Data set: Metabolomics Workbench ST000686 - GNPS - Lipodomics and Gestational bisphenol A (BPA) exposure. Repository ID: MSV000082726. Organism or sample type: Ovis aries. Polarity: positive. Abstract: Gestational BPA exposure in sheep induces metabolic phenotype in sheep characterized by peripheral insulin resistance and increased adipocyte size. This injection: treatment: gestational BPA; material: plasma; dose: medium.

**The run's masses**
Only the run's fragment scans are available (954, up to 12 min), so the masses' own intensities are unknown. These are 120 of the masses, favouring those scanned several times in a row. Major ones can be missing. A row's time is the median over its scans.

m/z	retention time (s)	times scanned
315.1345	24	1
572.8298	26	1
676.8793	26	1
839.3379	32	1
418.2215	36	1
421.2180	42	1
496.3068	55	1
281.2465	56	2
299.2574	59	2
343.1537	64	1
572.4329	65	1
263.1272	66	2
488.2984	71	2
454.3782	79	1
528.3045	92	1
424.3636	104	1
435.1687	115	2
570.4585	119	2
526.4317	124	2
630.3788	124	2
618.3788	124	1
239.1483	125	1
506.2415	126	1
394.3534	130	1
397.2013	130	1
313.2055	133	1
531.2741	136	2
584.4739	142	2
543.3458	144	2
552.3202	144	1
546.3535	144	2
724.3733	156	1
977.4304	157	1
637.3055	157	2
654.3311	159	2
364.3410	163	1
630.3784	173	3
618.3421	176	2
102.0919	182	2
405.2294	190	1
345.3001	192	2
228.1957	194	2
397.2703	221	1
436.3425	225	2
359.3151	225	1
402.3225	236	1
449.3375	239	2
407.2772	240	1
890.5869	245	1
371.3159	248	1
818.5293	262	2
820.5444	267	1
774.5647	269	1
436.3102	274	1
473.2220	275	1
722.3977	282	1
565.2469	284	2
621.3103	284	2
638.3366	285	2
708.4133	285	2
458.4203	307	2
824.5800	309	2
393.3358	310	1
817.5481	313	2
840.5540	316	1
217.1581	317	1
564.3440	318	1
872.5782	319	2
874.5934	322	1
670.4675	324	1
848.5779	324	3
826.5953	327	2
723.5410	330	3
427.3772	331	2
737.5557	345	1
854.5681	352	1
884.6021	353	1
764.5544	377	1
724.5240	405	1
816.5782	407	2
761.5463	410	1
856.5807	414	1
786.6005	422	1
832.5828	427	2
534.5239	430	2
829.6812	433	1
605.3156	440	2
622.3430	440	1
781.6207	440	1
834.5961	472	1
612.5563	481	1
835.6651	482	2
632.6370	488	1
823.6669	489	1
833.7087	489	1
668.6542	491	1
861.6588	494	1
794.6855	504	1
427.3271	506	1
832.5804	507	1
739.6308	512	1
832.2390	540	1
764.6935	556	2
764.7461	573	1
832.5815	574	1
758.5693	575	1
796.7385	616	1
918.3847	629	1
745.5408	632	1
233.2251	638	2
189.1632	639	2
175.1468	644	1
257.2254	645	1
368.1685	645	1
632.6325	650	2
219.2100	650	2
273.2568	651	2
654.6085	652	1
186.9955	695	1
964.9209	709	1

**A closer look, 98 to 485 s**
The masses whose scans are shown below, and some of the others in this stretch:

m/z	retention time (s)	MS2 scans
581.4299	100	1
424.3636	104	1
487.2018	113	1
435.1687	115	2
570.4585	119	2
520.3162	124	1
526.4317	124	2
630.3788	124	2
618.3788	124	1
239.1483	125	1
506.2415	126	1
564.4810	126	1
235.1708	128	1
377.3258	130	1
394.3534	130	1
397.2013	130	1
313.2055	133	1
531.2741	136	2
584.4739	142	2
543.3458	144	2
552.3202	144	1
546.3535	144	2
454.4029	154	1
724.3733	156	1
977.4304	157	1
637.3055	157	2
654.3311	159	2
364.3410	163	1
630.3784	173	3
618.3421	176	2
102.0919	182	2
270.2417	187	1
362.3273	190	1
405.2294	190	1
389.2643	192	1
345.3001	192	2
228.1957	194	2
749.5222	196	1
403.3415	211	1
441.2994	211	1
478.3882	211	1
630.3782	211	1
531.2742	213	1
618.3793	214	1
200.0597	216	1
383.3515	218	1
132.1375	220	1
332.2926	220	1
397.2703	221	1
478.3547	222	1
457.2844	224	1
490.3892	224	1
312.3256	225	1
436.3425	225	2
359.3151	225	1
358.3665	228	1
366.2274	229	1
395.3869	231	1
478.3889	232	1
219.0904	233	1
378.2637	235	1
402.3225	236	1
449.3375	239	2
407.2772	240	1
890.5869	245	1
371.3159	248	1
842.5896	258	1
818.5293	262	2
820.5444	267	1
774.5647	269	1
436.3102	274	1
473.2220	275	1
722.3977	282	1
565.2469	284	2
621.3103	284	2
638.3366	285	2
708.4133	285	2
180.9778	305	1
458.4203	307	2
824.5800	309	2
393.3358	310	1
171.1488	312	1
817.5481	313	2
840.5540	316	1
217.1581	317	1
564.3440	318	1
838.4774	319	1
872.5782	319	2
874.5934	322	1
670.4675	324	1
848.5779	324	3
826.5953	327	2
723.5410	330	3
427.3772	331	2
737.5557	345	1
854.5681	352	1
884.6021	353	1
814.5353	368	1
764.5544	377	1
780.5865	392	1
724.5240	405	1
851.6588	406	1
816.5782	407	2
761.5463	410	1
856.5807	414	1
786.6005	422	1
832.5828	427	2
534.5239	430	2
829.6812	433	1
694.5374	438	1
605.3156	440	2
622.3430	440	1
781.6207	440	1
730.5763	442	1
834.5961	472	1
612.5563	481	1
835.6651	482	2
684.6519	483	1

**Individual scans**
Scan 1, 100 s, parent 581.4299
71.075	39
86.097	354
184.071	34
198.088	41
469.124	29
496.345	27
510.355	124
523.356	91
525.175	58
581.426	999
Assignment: Fragments with one fitting formula: 86.097 C5H12N+. Formula: undetermined. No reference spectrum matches.

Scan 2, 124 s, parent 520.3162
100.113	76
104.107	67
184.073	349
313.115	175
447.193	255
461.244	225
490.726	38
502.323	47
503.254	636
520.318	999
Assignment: Losses from the precursor: C3H9N to 461.244. Fragments with one fitting formula: 104.107 C5H14NO+. Formula: undetermined. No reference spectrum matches.

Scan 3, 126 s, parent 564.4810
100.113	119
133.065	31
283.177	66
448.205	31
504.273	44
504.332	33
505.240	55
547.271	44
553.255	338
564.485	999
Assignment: Fragments with one fitting formula: 100.113 C6H14N+. Formula: undetermined. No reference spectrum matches.

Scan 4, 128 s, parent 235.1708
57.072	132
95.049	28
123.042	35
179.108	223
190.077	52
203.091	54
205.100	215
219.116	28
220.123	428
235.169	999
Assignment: Composition C15H23O2+; not identified further.

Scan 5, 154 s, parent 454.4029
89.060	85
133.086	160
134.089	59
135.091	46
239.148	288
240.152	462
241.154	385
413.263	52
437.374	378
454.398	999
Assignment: Losses from the precursor: NH3 to 437.374. Fragments with one fitting formula: 89.060 C4H9O2+. Often a marker: 89.060 (polyethylene glycol unit); isomers are possible. Formula: undetermined. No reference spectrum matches.

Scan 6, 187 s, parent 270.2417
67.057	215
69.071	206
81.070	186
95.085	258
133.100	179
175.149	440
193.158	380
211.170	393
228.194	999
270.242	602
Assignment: Composition C16H32NO2+; not identified further.
Fragment ions:
- 69.071: C5H9+
- 81.070: C6H9+
- 95.085: C7H11+
- 133.100: C10H13+
- 175.149: C13H19+
- 193.158: C13H21O+
- 211.170: C13H23O2+ (C3H9N lost)
- 270.242: C16H32NO2+ (precursor)

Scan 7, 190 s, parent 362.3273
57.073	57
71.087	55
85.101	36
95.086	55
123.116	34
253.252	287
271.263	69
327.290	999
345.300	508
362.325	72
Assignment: Likely the lipid MG 17:0 (C20H40O4, [M+NH4]+).
Fragment ions:
- 95.086: C7H11+
- 253.252: C17H33O+
- 271.263: C17H35O2+ (C3H9NO2 lost)
- 327.290: C20H39O3+ (H2O + NH3 lost)
- 345.300: C20H41O4+ (NH3 lost)
- 362.325: C20H44NO4+ (precursor)

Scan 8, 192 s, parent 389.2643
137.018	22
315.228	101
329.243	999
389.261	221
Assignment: Elutes with scan 7, and together they fit one molecule, C20H40O4, as [M+NH4]+ there and [M+2Na-H]+ here. Going by this scan only: Losses from the precursor: C2H4O2 to 329.243. Candidate ion formulas, none certain: C19H37N2O6+ 0.58. The first would be C19H36N2O6 as [M+H]+. Under C19H37N2O6+: fragments: 329.243 C17H33N2O4+, 315.228 C16H31N2O4+. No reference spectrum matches.

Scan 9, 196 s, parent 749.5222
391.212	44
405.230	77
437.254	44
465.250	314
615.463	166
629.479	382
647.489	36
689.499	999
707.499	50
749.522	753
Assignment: Losses from the precursor: C2H4O2 to 689.499. Candidate ion formulas, none certain: C43H73O10+ 0.23. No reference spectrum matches.

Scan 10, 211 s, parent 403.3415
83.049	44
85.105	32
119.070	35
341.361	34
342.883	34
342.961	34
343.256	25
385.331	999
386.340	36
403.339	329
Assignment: [M+H]+ of C23H46O5; a weak lead is [3-hydroxy-2,2-bis(hydroxymethyl)propyl] octadecanoate, CCCCCCCCCCCCCCCCCC(=O)OCC(CO)(CO)CO or something close to it. Likely class: Fatty Acyls.
Candidates for C23H46O5 [M+H]+, with the chance of each:
- [3-hydroxy-2,2-bis(hydroxymethyl)propyl] octadecanoate, CCCCCCCCCCCCCCCCCC(=O)OCC(CO)(CO)CO (0.22)
- CC(CCC(C(=O)OCC(CO)(CO)CO)C(C)CC(C)(C)C)CC(C)(C)C (0.06)
- something else (0.72)
Fragment ions:
- 83.049: C5H7O+
- 385.331: C23H45O4+ (H2O lost)
- 403.339: C23H47O5+ (precursor)

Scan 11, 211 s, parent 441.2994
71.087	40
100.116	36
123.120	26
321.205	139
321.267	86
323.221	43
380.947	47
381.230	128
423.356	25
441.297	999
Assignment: Appears at about the same time as scan 10, and the two masses fit one molecule, C23H46O5, as [M+H]+ there and [M+K]+ here. The ion is then C23H46KO5+.

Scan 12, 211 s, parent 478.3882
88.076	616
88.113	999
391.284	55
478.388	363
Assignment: Tentative composition C29H52NO4+. Likely class: Steroids and steroid derivatives.
Fragment ions:
- 88.076: C4H10NO+
- 88.113: C5H14N+
- 391.284: C24H39O4+ (C5H13N lost)
- 478.388: C29H52NO4+ (precursor)

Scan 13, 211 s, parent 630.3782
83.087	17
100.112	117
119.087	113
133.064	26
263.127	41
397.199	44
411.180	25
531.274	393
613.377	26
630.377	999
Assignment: Fragments with one fitting formula: 100.112 C6H14N+. Candidate ion formulas, none certain: C32H57NO9P+ 0.15. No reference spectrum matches.

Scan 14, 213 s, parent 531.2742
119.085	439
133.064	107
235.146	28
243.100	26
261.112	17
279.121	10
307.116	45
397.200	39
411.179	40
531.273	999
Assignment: Fragments with one fitting formula: 119.085 C9H11+. Candidate ion formulas, none certain: C26H44O9P+ 0.10. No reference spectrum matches.

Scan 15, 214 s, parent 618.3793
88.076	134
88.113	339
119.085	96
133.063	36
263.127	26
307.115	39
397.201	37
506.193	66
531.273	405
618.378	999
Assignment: Fragments with one fitting formula: 119.085 C9H11+, 88.113 C5H14N+, 88.076 C4H10NO+. Formula: undetermined. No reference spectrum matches.

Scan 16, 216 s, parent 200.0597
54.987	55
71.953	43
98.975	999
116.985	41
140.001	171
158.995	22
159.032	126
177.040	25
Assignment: Probably not a sample metabolite as such: calcium adduct ion, CaC7H14NO3+.

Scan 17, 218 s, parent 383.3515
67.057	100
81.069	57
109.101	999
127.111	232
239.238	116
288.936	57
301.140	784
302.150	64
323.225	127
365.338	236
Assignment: Fragments with one fitting formula: 109.101 C8H13+, 81.069 C6H9+. Formula: undetermined. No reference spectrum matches.

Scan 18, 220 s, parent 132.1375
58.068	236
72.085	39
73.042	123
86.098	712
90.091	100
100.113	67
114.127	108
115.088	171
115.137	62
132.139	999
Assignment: Losses from the precursor: H2O to 114.127, C3H6 to 90.091. Fragments with one fitting formula: 114.127 C7H16N+, 90.091 C4H12NO+. Formula: undetermined. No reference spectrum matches.

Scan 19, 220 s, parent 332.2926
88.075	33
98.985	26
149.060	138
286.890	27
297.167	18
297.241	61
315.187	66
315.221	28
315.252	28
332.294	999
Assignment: Tentative composition C20H39NNaO+. This ion alone may not settle the call.

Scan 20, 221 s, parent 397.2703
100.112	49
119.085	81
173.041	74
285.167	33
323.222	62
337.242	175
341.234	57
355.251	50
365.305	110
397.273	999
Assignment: Composition C21H42KO4+; not identified further. This ion alone may not settle the call.

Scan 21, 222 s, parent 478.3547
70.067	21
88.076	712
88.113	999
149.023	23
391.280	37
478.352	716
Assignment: Fragments with one fitting formula: 88.113 C5H14N+, 88.076 C4H10NO+. Candidate ion formulas, none certain: C28H48NO5+ 0.26. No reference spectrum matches.

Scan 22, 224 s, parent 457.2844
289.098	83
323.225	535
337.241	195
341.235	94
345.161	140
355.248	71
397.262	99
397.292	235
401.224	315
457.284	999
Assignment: Losses from the precursor: C4H8 to 401.224, C2H4O2 to 397.262. Formula: undetermined. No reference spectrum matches.

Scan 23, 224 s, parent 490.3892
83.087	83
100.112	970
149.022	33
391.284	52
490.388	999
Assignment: Ion C30H52NO4+, likely [M+H]+ of C30H51NO4; structure open.
Fragment ions:
- 83.087: C6H11+
- 100.112: C6H14N+
- 391.284: C24H39O4+ (C6H13N lost)
- 490.388: C30H52NO4+ (precursor)

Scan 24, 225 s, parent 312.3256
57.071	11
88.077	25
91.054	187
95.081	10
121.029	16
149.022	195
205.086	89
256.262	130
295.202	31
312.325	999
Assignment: Tentative composition C20H42NO+.

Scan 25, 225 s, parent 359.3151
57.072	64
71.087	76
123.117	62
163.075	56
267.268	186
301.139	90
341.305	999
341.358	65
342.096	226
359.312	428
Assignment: Likely the lipid MG 18:0 (C21H42O4, [M+H]+). A better scan would help confirm this.
Fragment ions:
- 123.117: C9H15+
- 267.268: C18H35O+ (C3H8O3 lost)
- 341.305: C21H41O3+ (H2O lost)
- 359.312: C21H43O4+ (precursor)

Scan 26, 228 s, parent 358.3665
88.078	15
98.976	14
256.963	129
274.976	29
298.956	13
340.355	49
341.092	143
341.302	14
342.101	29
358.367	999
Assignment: Tentative composition C22H48NO2+.

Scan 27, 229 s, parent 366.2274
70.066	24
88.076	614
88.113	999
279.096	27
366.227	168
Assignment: Candidate ion formulas, none certain: C20H32NO5+ 0.67. Under C20H32NO5+: peaks explained: 88.113 C5H14N+, 88.076 C4H10NO+. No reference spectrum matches.

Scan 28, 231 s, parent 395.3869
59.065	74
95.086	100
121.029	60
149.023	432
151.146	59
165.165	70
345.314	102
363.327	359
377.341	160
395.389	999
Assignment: Composition C26H51O2+; not identified further. A better scan would help confirm this.

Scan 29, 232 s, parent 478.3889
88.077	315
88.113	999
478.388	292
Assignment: Tentative composition C29H52NO4+. Likely class: Steroids and steroid derivatives. A better scan would help confirm this.
Fragment ions:
- 88.077: C4H10NO+
- 88.113: C5H14N+
- 478.388: C29H52NO4+ (precursor)

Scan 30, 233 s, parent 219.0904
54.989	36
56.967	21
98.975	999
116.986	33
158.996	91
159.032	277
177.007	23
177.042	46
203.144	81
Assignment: Likely metal adduct ion.

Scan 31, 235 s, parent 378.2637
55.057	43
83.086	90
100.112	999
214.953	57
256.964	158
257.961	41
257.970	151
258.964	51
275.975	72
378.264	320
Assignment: Ion C22H36NO4+, likely [M+H]+ of C22H35NO4; structure open. Likely class: Benzene and substituted derivatives. A better scan would help confirm this.
Candidates for C22H35NO4 [M+H]+, with the chance of each:
- CCCCCCCCOC(=O)c1ccccc1C(=O)OCCN(CC)CC (0.14)
- something else (0.86)
Fragment ions:
- 83.086: C6H11+
- 100.112: C6H14N+
- 378.264: C22H36NO4+ (precursor)

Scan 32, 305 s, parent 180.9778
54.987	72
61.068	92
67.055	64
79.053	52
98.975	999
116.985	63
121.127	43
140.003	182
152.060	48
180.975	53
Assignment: Likely inorganic or metal-containing ion.

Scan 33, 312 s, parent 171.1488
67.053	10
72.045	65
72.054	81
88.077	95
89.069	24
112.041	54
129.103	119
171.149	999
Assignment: Ion C9H19N2O+, likely [M+H]+ of C9H18N2O; structure open.

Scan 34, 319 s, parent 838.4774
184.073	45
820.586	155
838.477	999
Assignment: Tentative composition C48H69KN3O7+. This ion alone may not settle the call.

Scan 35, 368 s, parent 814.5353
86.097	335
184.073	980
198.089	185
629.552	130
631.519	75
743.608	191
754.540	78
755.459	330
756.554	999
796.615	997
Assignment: Tentative composition C45H78NNaO8P+. This spectrum alone may not be enough to confirm it.

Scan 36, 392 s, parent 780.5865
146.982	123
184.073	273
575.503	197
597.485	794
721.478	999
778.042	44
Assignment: Tentative composition C43H84NNaO7P+. This spectrum alone may not be enough to confirm it.
Fragment ions:
- 146.982: C2H5NaO4P+

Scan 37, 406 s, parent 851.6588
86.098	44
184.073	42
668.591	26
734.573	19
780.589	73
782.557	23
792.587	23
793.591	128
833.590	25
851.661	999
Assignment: Tentatively the lipid SM 42:2;O3 (C47H93N2O7P, [M+Na]+).
Fragment ions:
- 780.589: C43H84NNaO7P+ (C4H9N lost)
- 792.587: C44H84NNaO7P+ (C3H9N lost)
- 851.661: C47H93N2NaO7P+ (precursor)

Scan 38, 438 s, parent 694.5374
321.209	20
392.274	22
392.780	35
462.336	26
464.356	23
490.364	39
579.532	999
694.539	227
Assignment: Tentative composition C37H77NO8P+.

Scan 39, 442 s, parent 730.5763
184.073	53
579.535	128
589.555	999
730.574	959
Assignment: Losses from the precursor: C2H8NO4P to 589.555. Candidate ion formulas, none certain: C41H81NO7P+ 0.62; C48H76NO4+ 0.11. The first would be C41H80NO7P as [M+H]+. Under C41H81NO7P+: fragment formulas: 589.555 C39H73O3+, 579.535 C37H71O4+, 184.073 C5H15NO4P+. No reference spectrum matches.

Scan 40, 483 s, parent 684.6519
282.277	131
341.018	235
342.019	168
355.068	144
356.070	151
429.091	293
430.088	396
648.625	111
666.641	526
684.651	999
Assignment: Ion C42H86NO5+, likely [M+H]+ of C42H85NO5; structure open.

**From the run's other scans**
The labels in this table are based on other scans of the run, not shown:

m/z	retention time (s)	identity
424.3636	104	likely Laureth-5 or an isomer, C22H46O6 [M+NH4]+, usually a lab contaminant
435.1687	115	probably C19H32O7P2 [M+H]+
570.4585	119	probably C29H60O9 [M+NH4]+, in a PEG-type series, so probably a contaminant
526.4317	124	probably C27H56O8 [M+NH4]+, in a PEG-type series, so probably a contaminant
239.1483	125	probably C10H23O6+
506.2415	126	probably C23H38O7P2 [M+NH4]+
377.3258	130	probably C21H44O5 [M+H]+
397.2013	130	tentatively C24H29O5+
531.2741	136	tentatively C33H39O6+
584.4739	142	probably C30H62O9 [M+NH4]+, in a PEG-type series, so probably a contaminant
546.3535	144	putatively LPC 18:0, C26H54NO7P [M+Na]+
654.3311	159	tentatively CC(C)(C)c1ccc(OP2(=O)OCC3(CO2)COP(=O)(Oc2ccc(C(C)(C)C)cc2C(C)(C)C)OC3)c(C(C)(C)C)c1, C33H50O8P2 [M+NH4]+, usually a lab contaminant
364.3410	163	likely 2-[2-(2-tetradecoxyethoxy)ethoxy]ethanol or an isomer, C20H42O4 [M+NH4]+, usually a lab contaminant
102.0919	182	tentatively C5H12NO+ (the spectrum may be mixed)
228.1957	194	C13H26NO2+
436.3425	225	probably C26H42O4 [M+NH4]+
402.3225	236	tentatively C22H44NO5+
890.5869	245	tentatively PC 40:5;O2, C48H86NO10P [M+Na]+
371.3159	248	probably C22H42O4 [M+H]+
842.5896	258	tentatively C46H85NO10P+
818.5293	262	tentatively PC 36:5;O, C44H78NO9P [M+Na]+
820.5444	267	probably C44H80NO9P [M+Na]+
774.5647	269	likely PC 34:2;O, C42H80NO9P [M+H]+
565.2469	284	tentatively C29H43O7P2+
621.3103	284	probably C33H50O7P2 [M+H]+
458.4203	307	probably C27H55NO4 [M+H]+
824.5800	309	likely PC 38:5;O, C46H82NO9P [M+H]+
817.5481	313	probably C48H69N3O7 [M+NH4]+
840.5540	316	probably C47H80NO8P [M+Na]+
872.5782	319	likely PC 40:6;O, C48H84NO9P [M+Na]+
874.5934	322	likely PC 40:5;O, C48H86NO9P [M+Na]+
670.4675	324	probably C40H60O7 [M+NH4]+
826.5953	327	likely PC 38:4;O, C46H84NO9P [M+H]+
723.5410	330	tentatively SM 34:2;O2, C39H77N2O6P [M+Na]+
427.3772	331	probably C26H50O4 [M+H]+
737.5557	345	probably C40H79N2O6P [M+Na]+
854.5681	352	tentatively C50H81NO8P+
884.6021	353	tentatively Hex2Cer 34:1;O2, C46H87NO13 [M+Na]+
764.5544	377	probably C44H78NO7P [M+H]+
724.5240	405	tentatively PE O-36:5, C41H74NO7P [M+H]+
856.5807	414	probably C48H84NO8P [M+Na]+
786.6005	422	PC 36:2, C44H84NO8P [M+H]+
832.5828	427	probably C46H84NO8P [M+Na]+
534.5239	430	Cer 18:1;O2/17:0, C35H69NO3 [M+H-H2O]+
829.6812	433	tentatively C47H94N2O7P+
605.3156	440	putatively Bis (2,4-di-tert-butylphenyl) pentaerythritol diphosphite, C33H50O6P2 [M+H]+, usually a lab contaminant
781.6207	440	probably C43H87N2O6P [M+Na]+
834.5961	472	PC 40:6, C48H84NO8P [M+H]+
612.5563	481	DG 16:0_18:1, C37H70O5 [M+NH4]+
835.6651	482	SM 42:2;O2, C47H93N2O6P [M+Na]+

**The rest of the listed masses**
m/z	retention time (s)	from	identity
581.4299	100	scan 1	unlabelled
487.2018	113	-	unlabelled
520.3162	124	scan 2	unlabelled
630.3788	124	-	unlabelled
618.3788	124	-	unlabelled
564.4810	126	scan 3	unlabelled
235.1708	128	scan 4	probably C15H23O2+
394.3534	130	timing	probably [M+NH4]+ of the molecule that gives 377.3258 (C21H44O5)
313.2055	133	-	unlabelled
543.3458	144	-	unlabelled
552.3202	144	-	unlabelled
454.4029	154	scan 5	unlabelled
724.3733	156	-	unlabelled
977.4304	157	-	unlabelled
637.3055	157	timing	probably [M+H]+ of the molecule that gives 654.3311 (C33H50O8P2), usually a lab contaminant
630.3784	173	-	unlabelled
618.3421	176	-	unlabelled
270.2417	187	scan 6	C16H32NO2+
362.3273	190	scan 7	likely MG 17:0, C20H40O4 [M+NH4]+
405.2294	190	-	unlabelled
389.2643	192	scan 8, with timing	probably [M+2Na-H]+ of the molecule that gives 362.3273 (likely MG 17:0)
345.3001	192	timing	probably [M+H]+ of the molecule that gives 362.3273 (likely MG 17:0)
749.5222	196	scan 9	unlabelled
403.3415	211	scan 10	tentatively [3-hydroxy-2,2-bis(hydroxymethyl)propyl] octadecanoate or an isomer, C23H46O5 [M+H]+, usually a lab contaminant
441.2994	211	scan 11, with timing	probably [M+K]+ of the molecule that gives 403.3415 (C23H46O5), usually a lab contaminant
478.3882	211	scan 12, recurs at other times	tentatively C29H52NO4+ (perhaps background, or a peak's tail)
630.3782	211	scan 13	unlabelled
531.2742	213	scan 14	unlabelled
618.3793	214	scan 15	unlabelled
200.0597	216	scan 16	probably a calcium adduct ion
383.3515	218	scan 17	unlabelled
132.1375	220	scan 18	unlabelled
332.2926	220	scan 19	tentatively C20H39NNaO+
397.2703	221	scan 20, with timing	probably [M+K]+ of the molecule that gives 359.3151 (likely MG 18:0)
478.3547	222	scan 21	unlabelled
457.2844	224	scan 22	unlabelled
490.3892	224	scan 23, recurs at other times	probably C30H51NO4 [M+H]+ (perhaps background, or a peak's tail)
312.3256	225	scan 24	tentatively C20H42NO+
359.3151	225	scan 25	likely MG 18:0, C21H42O4 [M+H]+
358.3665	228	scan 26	tentatively C22H48NO2+
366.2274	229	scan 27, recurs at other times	unlabelled (perhaps background, or a peak's tail)
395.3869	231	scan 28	probably C26H51O2+
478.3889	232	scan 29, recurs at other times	tentatively C29H52NO4+ (perhaps background, or a peak's tail)
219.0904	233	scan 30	probably a metal adduct ion
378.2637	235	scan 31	probably C22H35NO4 [M+H]+
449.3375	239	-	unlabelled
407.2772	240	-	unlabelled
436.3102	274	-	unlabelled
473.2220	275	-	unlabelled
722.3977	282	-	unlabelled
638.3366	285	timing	probably [M+NH4]+ of the molecule that gives 621.3103 (C33H50O7P2)
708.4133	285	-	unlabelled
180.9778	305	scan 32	probably an inorganic or metal-containing ion
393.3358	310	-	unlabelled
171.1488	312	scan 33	probably C9H18N2O [M+H]+
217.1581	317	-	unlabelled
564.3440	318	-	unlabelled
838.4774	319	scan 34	tentatively C48H69KN3O7+
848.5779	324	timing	probably [M+Na]+ of the molecule that gives 826.5953 (likely PC 38:4;O)
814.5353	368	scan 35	tentatively C45H78NNaO8P+
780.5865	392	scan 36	tentatively C43H84NNaO7P+
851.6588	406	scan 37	tentatively SM 42:2;O3, C47H93N2O7P [M+Na]+
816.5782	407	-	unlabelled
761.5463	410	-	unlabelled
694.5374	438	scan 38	tentatively C37H77NO8P+
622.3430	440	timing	probably [M+NH4]+ of the molecule that gives 605.3156 (C33H50O6P2), usually a lab contaminant
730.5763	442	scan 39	unlabelled
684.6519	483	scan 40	probably C42H85NO5 [M+H]+

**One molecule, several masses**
- At 130 s, 2 masses probably come from one molecule, C21H44O5: 377.3258 [M+H]+ and 394.3534 [M+NH4]+.
- At 159 s, 2 masses probably come from one molecule, tentatively CC(C)(C)c1ccc(OP2(=O)OCC3(CO2)COP(=O)(Oc2ccc(C(C)(C)C)cc2C(C)(C)C)OC3)c(C(C)(C)C)c1 (C33H50O8P2), usually a lab contaminant: 654.3311 [M+NH4]+ and 637.3055 [M+H]+.
- At 190 s, 3 masses probably come from one molecule, likely MG 17:0 (C20H40O4): 362.3273 [M+NH4]+, 345.3001 [M+H]+ and 389.2643 [M+2Na-H]+.
- At 211 s, 2 masses probably come from one molecule, tentatively [3-hydroxy-2,2-bis(hydroxymethyl)propyl] octadecanoate or an isomer (C23H46O5), usually a lab contaminant: 403.3415 [M+H]+ and 441.2994 [M+K]+.
- At 225 s, 2 masses probably come from one molecule, likely MG 18:0 (C21H42O4): 359.3151 [M+H]+ and 397.2703 [M+K]+.
- At 284 s, 2 masses probably come from one molecule, C33H50O7P2: 621.3103 [M+H]+ and 638.3366 [M+NH4]+.
- At 327 s, 2 masses probably come from one molecule, likely PC 38:4;O (C46H84NO9P): 826.5953 [M+H]+ and 848.5779 [M+Na]+.
- At 440 s, 2 masses probably come from one molecule, putatively Bis (2,4-di-tert-butylphenyl) pentaerythritol diphosphite (C33H50O6P2), usually a lab contaminant: 605.3156 [M+H]+ and 622.3430 [M+NH4]+.